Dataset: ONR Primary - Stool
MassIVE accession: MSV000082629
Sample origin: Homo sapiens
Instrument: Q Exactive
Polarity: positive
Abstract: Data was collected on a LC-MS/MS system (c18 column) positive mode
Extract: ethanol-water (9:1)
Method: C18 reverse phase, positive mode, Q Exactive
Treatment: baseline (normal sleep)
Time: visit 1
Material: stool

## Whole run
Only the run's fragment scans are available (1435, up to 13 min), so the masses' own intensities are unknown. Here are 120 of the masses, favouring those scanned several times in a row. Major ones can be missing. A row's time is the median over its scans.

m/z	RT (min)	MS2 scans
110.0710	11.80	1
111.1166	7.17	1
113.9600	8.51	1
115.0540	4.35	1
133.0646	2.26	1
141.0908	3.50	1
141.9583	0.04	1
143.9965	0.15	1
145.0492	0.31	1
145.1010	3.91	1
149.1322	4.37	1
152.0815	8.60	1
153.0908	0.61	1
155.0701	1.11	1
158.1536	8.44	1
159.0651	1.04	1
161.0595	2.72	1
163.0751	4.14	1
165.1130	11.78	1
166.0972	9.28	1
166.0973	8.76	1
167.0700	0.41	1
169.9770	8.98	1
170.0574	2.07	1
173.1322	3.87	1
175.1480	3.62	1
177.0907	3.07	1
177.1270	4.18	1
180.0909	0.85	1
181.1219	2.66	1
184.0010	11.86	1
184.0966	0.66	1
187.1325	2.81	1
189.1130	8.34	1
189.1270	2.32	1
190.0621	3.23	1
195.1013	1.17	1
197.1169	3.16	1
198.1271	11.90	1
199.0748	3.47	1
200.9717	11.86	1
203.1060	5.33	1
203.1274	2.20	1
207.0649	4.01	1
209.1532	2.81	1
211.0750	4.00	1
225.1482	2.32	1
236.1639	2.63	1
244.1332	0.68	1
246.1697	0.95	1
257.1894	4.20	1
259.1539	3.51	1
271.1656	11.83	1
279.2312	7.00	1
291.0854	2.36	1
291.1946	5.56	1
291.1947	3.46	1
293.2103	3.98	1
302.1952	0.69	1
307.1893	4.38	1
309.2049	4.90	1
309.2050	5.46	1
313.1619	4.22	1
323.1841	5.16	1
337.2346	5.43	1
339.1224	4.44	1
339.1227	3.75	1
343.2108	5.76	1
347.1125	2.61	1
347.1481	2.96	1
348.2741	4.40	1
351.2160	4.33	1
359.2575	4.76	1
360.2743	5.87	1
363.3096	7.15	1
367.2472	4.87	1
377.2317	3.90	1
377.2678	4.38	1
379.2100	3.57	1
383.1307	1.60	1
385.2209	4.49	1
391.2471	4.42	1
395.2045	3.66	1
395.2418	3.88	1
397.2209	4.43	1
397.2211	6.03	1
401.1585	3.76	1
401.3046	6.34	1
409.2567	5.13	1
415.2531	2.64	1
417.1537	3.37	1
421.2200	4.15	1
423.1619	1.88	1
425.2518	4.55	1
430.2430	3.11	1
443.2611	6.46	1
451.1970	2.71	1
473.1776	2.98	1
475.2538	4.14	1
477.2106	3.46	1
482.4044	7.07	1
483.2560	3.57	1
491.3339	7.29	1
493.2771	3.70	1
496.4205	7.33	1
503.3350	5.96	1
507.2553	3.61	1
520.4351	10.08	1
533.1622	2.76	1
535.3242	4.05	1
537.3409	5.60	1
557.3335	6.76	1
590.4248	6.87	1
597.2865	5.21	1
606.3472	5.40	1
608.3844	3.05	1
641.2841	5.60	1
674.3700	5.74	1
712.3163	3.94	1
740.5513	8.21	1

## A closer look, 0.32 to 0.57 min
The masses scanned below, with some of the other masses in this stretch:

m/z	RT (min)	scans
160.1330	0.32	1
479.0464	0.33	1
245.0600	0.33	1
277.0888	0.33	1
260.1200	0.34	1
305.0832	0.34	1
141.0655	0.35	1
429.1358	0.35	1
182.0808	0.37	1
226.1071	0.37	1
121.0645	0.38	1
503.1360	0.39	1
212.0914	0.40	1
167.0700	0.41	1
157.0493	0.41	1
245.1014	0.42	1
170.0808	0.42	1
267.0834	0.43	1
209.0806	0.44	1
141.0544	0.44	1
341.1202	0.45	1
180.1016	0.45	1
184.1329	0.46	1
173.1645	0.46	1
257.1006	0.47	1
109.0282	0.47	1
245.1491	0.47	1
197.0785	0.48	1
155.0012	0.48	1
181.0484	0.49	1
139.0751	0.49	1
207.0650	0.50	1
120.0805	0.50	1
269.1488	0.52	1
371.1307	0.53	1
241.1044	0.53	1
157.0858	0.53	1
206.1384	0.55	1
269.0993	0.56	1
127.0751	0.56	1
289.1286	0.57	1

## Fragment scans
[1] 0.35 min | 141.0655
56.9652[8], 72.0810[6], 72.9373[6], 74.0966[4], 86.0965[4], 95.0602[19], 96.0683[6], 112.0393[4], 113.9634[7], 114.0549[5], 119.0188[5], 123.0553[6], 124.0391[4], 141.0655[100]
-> C6H9N2O2+; most likely C6H8N2O2 as [M+H]+. No structure assigned.
Assigned peaks:
141.0655 precursor
124.0391 C6H6NO2+ (loss of NH3)
123.0553 C6H7N2O+ (loss of H2O)
114.0549 C5H8NO2+ (loss of HCN)
112.0393 C5H6NO2+ (loss of CH3N)
95.0602 C5H7N2+ (loss of CH2O2)

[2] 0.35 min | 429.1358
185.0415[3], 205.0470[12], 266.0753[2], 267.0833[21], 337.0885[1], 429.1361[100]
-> [M+Na]+ of C17H26O11; a weak lead is COc1cc(C(O)C(O)CO)cc(OC)c1OC1OC(CO)C(O)C(O)C1O or something close to it. Class: Organooxygen compounds.
Assigned peaks:
429.1361 precursor
267.0833 C11H16NaO6+
205.0470 C9H10NaO4+
185.0415 C6H10NaO5+

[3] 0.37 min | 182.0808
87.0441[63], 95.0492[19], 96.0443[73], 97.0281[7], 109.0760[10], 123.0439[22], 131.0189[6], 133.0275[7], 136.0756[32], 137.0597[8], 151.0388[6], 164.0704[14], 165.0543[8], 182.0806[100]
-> Composition C9H12NO3+; not identified further.
Ranked candidates for C9H11NO3 [M+H]+:
4-(4-oxo-1-pyridinyl)butanoic acid, O=C(O)CCCn1ccc(=O)cc1 (6%)
4-(2-oxo-1-pyridinyl)butanoic acid, O=C(O)CCCn1ccccc1=O (4%)
O=C([O-])CCC[n+]1cccc(O)c1 (in silico) (4%)
not listed (86%)
Assigned peaks:
182.0806 precursor
165.0543 C9H9O3+ (loss of NH3)
164.0704 C9H10NO2+ (loss of H2O)
151.0388 C8H7O3+ (loss of CH5N)
137.0597 C8H9O2+ (loss of CH3NO)
136.0756 C8H10NO+ (loss of CH2O2)
133.0275 C8H5O2+
123.0439 C7H7O2+ (loss of C2H5NO)
97.0281 C5H5O2+ (loss of C4H7NO)
96.0443 C5H6NO+ (loss of C4H6O2)
95.0492 C6H7O+ (loss of C3H5NO2)
87.0441 C4H7O2+ (loss of C5H5NO)

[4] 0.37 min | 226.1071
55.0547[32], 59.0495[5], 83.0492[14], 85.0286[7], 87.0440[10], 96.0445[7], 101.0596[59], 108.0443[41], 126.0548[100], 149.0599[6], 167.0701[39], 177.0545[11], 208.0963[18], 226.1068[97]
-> Composition C11H16NO4+; not identified further.
Assigned peaks:
226.1068 precursor
208.0963 C11H14NO3+ (loss of H2O)
177.0545 C10H9O3+
167.0701 C9H11O3+ (loss of C2H5NO)
149.0599 C9H9O2+ (loss of C2H7NO2)
126.0548 C6H8NO2+
108.0443 C6H6NO+
101.0596 C5H9O2+
96.0445 C5H6NO+
87.0440 C4H7O2+
85.0286 C4H5O2+
83.0492 C5H7O+
59.0495 C3H7O+
55.0547 C4H7+

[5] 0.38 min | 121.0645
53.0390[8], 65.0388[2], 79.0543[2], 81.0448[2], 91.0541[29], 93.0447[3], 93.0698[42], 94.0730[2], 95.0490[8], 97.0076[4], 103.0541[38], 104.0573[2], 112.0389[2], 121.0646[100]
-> Composition C8H9O+; not identified further. Class: Benzene and substituted derivatives. Possibly formed in the source.
Assigned peaks:
121.0646 precursor
103.0541 C8H7+ (loss of H2O)
95.0490 C6H7O+ (loss of C2H2)
93.0698 C7H9+ (loss of CO)
91.0541 C7H7+ (loss of CH2O)
79.0543 C6H7+ (loss of C2H2O)
65.0388 C5H5+ (loss of C3H4O)
53.0390 C4H5+ (loss of C4H4O)

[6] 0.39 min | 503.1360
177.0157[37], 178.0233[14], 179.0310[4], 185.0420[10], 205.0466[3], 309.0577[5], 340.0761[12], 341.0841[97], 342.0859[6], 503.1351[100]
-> C19H28NaO14+; most likely C19H28O14 as [M+Na]+. No structure assigned. Class: Organooxygen compounds.
Ranked candidates for C19H28O14 [M+Na]+:
COc1cc(O)cc(OC2OC(CO)C(O)C(O)C2O)c1OC1OC(CO)C(O)C(O)C1O (in silico) (11%)
COc1c(OC2OC(CO)C(O)C(O)C2O)ccc(OC2OC(CO)C(O)C(O)C2O)c1O (in silico) (4%)
COc1cc(OC2OC(CO)C(O)C(O)C2O)cc(O)c1OC1OC(CO)C(O)C(O)C1O (in silico) (4%)
not listed (81%)
Assigned peaks:
503.1351 precursor
341.0841 C13H18NaO9+
340.0761 C13H17NaO9+•
309.0577 C12H14NaO8+
185.0420 C6H10NaO5+
179.0310 C7H8NaO4+
178.0233 C7H7NaO4+•
177.0157 C7H6NaO4+

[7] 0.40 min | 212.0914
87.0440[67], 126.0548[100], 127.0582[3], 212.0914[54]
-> C10H14NO4+; most likely C10H13NO4 as [M+H]+. No structure assigned.
Ranked candidates for C10H13NO4 [M+H]+:
4-(3-hydroxy-2-methyl-4-oxo-1-pyridinyl)butanoic acid, Cc1c(O)c(=O)ccn1CCCC(=O)O (12%)
4-[5-hydroxy-2-(hydroxymethyl)pyridin-1-ium-1-yl]butanoate, O=C([O-])CCC[n+]1cc(O)ccc1CO (4%)
not listed (84%)
Assigned peaks:
212.0914 precursor
126.0548 C6H8NO2+ (loss of C4H6O2)
87.0440 C4H7O2+

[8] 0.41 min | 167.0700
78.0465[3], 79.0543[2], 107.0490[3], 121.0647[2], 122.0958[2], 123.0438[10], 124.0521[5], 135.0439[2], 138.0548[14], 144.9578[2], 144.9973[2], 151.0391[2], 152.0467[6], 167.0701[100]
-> C9H11O3+; most likely C9H10O3 as [M+H]+. No structure assigned.
Assigned peaks:
167.0701 precursor
152.0467 C8H8O3+•
151.0391 C8H7O3+ (loss of CH4)
135.0439 C8H7O2+ (loss of CH4O)
124.0521 C7H8O2+•
123.0438 C7H7O2+ (loss of C2H4O)
121.0647 C8H9O+ (loss of CH2O2)
107.0490 C7H7O+ (loss of C2H4O2)
79.0543 C6H7+ (loss of C3H4O3)
78.0465 C6H6+•

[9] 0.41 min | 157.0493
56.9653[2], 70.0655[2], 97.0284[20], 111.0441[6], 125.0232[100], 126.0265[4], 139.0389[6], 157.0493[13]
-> C7H9O4+; most likely C7H8O4 as [M+H]+. No structure assigned.
Assigned peaks:
157.0493 precursor
139.0389 C7H7O3+ (loss of H2O)
125.0232 C6H5O3+ (loss of CH4O)
111.0441 C6H7O2+ (loss of CH2O2)
97.0284 C5H5O2+ (loss of C2H4O2)

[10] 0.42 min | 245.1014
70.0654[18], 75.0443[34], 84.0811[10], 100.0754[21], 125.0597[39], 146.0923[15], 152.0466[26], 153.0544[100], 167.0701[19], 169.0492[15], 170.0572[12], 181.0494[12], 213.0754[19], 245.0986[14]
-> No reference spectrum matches. Formula: undetermined. Losses from the precursor: CH4O to 213.0754. Fragments with one fitting formula: 169.0492 C8H9O4+, 153.0544 C8H9O3+, 125.0597 C7H9O2+, 100.0754 C5H10NO+, 84.0811 C5H10N+, 75.0443 C3H7O2+, 70.0654 C4H8N+. Often a marker: 70.0654 (proline immonium); isomers are possible.

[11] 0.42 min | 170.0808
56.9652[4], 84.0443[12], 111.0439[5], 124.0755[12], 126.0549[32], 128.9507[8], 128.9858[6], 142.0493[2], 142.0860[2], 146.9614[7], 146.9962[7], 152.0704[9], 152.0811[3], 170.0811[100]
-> Composition C8H12NO3+; not identified further.
Assigned peaks:
170.0811 precursor
152.0704 C8H10NO2+ (loss of H2O)
142.0860 C7H12NO2+ (loss of CO)
142.0493 C6H8NO3+ (loss of C2H4)
126.0549 C6H8NO2+ (loss of C2H4O)
124.0755 C7H10NO+ (loss of CH2O2)
111.0439 C6H7O2+ (loss of C2H5NO)
84.0443 C4H6NO+ (loss of C4H6O2)

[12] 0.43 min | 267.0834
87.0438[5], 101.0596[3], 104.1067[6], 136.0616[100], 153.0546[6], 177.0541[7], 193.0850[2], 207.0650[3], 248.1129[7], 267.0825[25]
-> Best ion formula, uncertain: C11H16NaO6+. This ion alone may not settle the call. Much of the strong signal is not assigned to this ion.

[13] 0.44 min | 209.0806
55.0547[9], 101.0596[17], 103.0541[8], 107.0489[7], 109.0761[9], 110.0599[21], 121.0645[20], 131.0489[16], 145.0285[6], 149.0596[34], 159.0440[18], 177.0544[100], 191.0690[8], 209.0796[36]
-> Composition C11H13O4+; not identified further.
Assigned peaks:
209.0796 precursor
177.0544 C10H9O3+ (loss of CH4O)
159.0440 C10H7O2+
149.0596 C9H9O2+ (loss of C2H4O2)
145.0285 C9H5O2+
131.0489 C9H7O+ (loss of C2H6O3)
121.0645 C8H9O+ (loss of C3H4O3)
107.0489 C7H7O+
103.0541 C8H7+
101.0596 C5H9O2+
55.0547 C4H7+

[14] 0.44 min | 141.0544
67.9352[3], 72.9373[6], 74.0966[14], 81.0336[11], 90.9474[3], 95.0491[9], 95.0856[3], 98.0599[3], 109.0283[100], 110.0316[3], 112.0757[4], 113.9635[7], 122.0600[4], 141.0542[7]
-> C7H9O3+; most likely C7H8O3 as [M+H]+. No structure assigned.
Ranked candidates for C7H8O3 [M+H]+:
2-Methoxyhydroquinone, COc1cc(O)ccc1O (27%)
3-Methoxycatechol, COc1cccc(O)c1O (5%)
4-methoxybenzene-1,3-diol, COc1ccc(O)cc1O (5%)
2-methoxyresorcinol, COc1c(O)cccc1O (4%)
methyl (2E,4E)-6-oxohexa-2,4-dienoate, COC(=O)C=CC=CC=O (4%)
not listed (55%)
Assigned peaks:
141.0542 precursor
109.0283 C6H5O2+ (loss of CH4O)
95.0491 C6H7O+ (loss of CH2O2)
81.0336 C5H5O+ (loss of C2H4O2)

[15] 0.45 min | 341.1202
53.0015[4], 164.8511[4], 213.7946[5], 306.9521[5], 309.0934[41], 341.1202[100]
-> Best ion formula, uncertain: C14H22NaO8+.
Ranked candidates for C14H22O8 [M+Na]+:
tetramethyl 2-propan-2-ylpropane-1,1,3,3-tetracarboxylate, COC(=O)C(C(=O)OC)C(C(C)C)C(C(=O)OC)C(=O)OC (8%)
tetramethyl hexane-1,1,6,6-tetracarboxylate, COC(=O)C(CCCCC(C(=O)OC)C(=O)OC)C(=O)OC (3%)
not listed (89%)
Assigned peaks:
341.1202 precursor
309.0934 C13H18NaO7+ (loss of CH4O)
53.0015 C3HO+

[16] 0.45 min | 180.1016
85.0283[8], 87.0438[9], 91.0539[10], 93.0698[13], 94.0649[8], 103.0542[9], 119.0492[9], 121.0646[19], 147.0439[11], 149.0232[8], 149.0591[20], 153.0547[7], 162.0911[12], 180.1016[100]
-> Composition C10H14NO2+; not identified further.
Ranked candidates for C10H13NO2 [M+H]+:
N-Methylnorsalsolinol, CN1CCc2cc(O)c(O)cc2C1 (14%)
Homarylamine, CNCCc1ccc2c(c1)OCO2 (4%)
N-Methylphenylalanine, CNC(Cc1ccccc1)C(=O)O (4%)
not listed (78%)
Assigned peaks:
180.1016 precursor
162.0911 C10H12NO+ (loss of H2O)
149.0591 C9H9O2+ (loss of CH5N)
121.0646 C8H9O+ (loss of C2H5NO)
119.0492 C8H7O+ (loss of C2H7NO)
103.0542 C8H7+ (loss of C2H7NO2)
94.0649 C6H8N+ (loss of C4H6O2)
93.0698 C7H9+ (loss of C3H5NO2)
91.0539 C7H7+ (loss of C3H7NO2)
87.0438 C4H7O2+ (loss of C6H7N)
85.0283 C4H5O2+ (loss of C6H9N)

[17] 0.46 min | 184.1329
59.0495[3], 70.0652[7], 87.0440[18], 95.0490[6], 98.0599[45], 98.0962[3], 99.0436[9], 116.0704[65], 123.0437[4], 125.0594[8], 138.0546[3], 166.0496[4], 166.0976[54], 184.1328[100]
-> C10H18NO2+; most likely C10H17NO2 as [M+H]+. No structure assigned.
Assigned peaks:
184.1328 precursor
125.0594 C7H9O2+ (loss of C3H9N)
116.0704 C5H10NO2+ (loss of C5H8)
99.0436 C5H7O2+ (loss of C5H11N)
98.0962 C6H12N+ (loss of C4H6O2)
98.0599 C5H8NO+ (loss of C5H10O)
95.0490 C6H7O+ (loss of C4H11NO)
87.0440 C4H7O2+ (loss of C6H11N)
70.0652 C4H8N+
59.0495 C3H7O+

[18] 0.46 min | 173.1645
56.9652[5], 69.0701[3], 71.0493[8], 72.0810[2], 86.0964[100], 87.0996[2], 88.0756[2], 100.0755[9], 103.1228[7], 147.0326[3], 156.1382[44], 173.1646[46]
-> C9H21N2O+; most likely C9H20N2O as [M+H]+. No structure assigned.
Ranked candidates for C9H20N2O [M+H]+:
N-(5-aminopentyl)butanamide, CCCC(=O)NCCCCCN (in silico) (11%)
N-(5-aminopentyl)-2-methylpropanamide, CC(C)C(=O)NCCCCCN (5%)
not listed (84%)
Assigned peaks:
173.1646 precursor
156.1382 C9H18NO+ (loss of NH3)
103.1228 C5H15N2+ (loss of C4H6O)
100.0755 C5H10NO+ (loss of C4H11N)
86.0964 C5H12N+ (loss of C4H9NO)
71.0493 C4H7O+

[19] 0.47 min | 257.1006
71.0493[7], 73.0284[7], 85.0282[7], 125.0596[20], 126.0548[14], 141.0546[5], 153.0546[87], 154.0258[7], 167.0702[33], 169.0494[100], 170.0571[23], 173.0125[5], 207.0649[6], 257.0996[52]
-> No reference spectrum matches. Tentative formulas, best first: C12H17O6+, score 0.22. Losses from the precursor: C5H8O4 to 125.0596. Fragments with one fitting formula: 169.0494 C8H9O4+, 167.0702 C9H11O3+, 153.0546 C8H9O3+, 141.0546 C7H9O3+, 126.0548 C6H8NO2+, 125.0596 C7H9O2+, 85.0282 C4H5O2+, 73.0284 C3H5O2+, 71.0493 C4H7O+.

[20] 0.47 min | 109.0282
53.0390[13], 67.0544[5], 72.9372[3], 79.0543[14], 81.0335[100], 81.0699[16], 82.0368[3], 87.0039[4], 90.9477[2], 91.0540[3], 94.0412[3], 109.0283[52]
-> Composition C6H5O2+; not identified further.
Ranked candidates:
1,4-benzoquinone, O=C1C=CC(=O)C=C1 as [M+H]+ (27%)
5-Hydroxymethyl-2-furancarboxaldehyde, O=Cc1ccc(CO)o1 as [M+H-H2O]+ (10%)
1,2-Benzoquinone, O=C1C=CC=CC1=O as [M+H]+ (6%)
not listed (57%)
Assigned peaks:
109.0283 precursor
81.0335 C5H5O+ (loss of CO)
53.0390 C4H5+ (loss of C2O2)

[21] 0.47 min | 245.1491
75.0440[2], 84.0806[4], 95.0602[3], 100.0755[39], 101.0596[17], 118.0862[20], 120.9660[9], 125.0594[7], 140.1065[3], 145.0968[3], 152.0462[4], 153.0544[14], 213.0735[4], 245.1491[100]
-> Composition C11H21N2O4+; not identified further. Class: Carboxylic acids and derivatives.
Assigned peaks:
245.1491 precursor
153.0544 C8H9O3+
145.0968 C6H13N2O2+
140.1065 C8H14NO+
125.0594 C7H9O2+
118.0862 C5H12NO2+
101.0596 C5H9O2+
100.0755 C5H10NO+
95.0602 C5H7N2+
84.0806 C5H10N+
75.0440 C3H7O2+

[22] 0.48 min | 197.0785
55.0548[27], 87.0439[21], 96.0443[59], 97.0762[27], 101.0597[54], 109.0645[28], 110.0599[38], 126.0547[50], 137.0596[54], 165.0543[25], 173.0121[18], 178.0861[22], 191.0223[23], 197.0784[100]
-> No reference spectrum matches. Formula: undetermined. Fragments with one fitting formula: 126.0547 C6H8NO2+, 101.0597 C5H9O2+, 87.0439 C4H7O2+.

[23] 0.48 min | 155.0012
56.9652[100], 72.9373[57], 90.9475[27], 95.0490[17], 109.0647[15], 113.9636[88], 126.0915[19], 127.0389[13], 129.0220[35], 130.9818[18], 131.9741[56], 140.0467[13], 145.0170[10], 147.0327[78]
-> Probably not a sample metabolite as such: calcium adduct ion, CaC5H7O3+.

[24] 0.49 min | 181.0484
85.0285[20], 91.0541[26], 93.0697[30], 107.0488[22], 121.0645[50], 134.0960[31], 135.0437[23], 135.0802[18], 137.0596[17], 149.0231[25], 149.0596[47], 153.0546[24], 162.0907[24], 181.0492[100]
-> Composition C9H9O4+; not identified further.
Assigned peaks:
181.0492 precursor
153.0546 C8H9O3+ (loss of CO)
149.0231 C8H5O3+ (loss of CH4O)
137.0596 C8H9O2+ (loss of CO2)
135.0437 C8H7O2+ (loss of CH2O2)
107.0488 C7H7O+ (loss of C2H2O3)
93.0697 C7H9+ (loss of C2O4)
91.0541 C7H7+ (loss of C2H2O4)
85.0285 C4H5O2+ (loss of C5H4O2)

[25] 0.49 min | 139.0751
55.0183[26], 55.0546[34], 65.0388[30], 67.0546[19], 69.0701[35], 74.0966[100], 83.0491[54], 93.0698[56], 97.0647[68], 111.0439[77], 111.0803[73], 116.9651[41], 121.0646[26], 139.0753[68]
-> Composition C8H11O2+; not identified further.
Assigned peaks:
139.0753 precursor
121.0646 C8H9O+ (loss of H2O)
111.0803 C7H11O+ (loss of CO)
111.0439 C6H7O2+ (loss of C2H4)
97.0647 C6H9O+ (loss of C2H2O)
93.0698 C7H9+ (loss of CH2O2)
83.0491 C5H7O+ (loss of C3H4O)
69.0701 C5H9+ (loss of C3H2O2)
67.0546 C5H7+ (loss of C3H4O2)
65.0388 C5H5+ (loss of C3H6O2)
55.0546 C4H7+ (loss of C4H4O2)
55.0183 C3H3O+ (loss of C5H8O)

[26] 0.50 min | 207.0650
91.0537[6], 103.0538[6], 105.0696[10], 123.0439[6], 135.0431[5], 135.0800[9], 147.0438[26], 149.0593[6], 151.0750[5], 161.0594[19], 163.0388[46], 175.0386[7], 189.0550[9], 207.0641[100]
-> Composition C11H11O4+; not identified further.
Assigned peaks:
207.0641 precursor
189.0550 C11H9O3+ (loss of H2O)
175.0386 C10H7O3+ (loss of CH4O)
163.0388 C9H7O3+ (loss of C2H4O)
161.0594 C10H9O2+ (loss of CH2O2)
151.0750 C9H11O2+ (loss of C2O2)
149.0593 C9H9O2+ (loss of C2H2O2)
147.0438 C9H7O2+ (loss of C2H4O2)
135.0800 C9H11O+ (loss of C2O3)
135.0431 C8H7O2+ (loss of C3H4O2)
123.0439 C7H7O2+ (loss of C4H4O2)
105.0696 C8H9+
103.0538 C8H7+
91.0537 C7H7+

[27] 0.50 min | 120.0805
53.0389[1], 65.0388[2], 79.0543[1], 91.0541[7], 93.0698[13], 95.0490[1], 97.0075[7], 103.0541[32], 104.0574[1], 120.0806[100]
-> Composition C8H10N+; not identified further.
Assigned peaks:
120.0806 precursor
103.0541 C8H7+ (loss of NH3)
93.0698 C7H9+ (loss of HCN)
91.0541 C7H7+ (loss of CH3N)
65.0388 C5H5+ (loss of C3H5N)

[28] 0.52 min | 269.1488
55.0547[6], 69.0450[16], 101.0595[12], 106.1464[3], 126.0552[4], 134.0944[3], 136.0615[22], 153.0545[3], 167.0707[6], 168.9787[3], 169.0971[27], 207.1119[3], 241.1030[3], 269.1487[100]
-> Best ion formula, uncertain: C13H21N2O4+. A better scan would help confirm this.
Assigned peaks:
269.1487 precursor
207.1119 C11H15N2O2+ (loss of C2H6O2)
169.0971 C8H13N2O2+
167.0707 C9H11O3+
153.0545 C8H9O3+
126.0552 C6H8NO2+
101.0595 C5H9O2+
69.0450 C3H5N2+
55.0547 C4H7+

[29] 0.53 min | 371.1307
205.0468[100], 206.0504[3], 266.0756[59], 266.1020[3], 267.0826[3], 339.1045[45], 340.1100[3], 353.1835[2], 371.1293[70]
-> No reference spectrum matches. Tentative formulas, best first: C15H24NaO9+, score 0.53. If right, neutral C15H24O9, [M+Na]+. If C15H24NaO9+: fragments: 339.1045 C14H20NaO8+, 205.0468 C9H10NaO4+. Losses from the precursor: CH4O to 339.1045.

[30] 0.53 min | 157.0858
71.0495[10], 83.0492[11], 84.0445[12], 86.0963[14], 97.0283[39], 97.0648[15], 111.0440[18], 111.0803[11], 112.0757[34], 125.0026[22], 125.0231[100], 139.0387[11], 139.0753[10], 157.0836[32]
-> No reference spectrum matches. Formula: undetermined. Losses from the precursor: H2O to 139.0753, CH2O2 to 111.0803, C2H6O to 111.0440, C2H4O2 to 97.0648. Fragments with one fitting formula: 139.0753 C8H11O2+, 112.0757 C6H10NO+, 111.0803 C7H11O+, 111.0440 C6H7O2+, 97.0648 C6H9O+, 97.0283 C5H5O2+, 84.0445 C4H6NO+, 83.0492 C5H7O+, 71.0495 C4H7O+.

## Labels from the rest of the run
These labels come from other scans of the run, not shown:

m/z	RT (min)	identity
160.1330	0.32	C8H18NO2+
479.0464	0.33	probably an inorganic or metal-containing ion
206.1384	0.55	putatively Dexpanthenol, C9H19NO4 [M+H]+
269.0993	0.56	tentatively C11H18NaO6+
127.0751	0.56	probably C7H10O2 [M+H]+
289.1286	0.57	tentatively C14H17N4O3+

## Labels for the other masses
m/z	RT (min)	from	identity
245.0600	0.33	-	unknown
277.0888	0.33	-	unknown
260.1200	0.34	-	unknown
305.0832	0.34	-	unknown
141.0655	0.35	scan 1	probably C6H8N2O2 [M+H]+
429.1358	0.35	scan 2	tentatively COc1cc(C(O)C(O)CO)cc(OC)c1OC1OC(CO)C(O)C(O)C1O or an isomer, C17H26O11 [M+Na]+
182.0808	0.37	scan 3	C9H12NO3+
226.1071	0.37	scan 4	C11H16NO4+
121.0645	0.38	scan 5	C8H9O+
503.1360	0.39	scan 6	probably C19H28O14 [M+Na]+
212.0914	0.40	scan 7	probably C10H13NO4 [M+H]+
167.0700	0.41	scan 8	probably C9H10O3 [M+H]+
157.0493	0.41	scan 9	probably C7H8O4 [M+H]+
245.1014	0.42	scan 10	unknown
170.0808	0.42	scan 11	C8H12NO3+
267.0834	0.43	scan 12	tentatively C11H16NaO6+ (the spectrum may be mixed)
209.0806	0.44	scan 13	C11H13O4+
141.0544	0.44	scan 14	probably C7H8O3 [M+H]+
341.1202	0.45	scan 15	tentatively C14H22NaO8+
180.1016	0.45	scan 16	C10H14NO2+
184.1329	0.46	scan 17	probably C10H17NO2 [M+H]+
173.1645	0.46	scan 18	probably C9H20N2O [M+H]+
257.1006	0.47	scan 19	unknown
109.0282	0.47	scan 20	C6H5O2+
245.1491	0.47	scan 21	C11H21N2O4+
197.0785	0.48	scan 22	unknown
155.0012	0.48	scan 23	probably a calcium adduct ion
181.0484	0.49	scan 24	C9H9O4+
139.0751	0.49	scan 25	C8H11O2+
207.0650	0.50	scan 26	C11H11O4+
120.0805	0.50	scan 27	C8H10N+
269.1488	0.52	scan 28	tentatively C13H21N2O4+
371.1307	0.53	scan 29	unknown
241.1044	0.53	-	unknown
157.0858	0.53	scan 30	unknown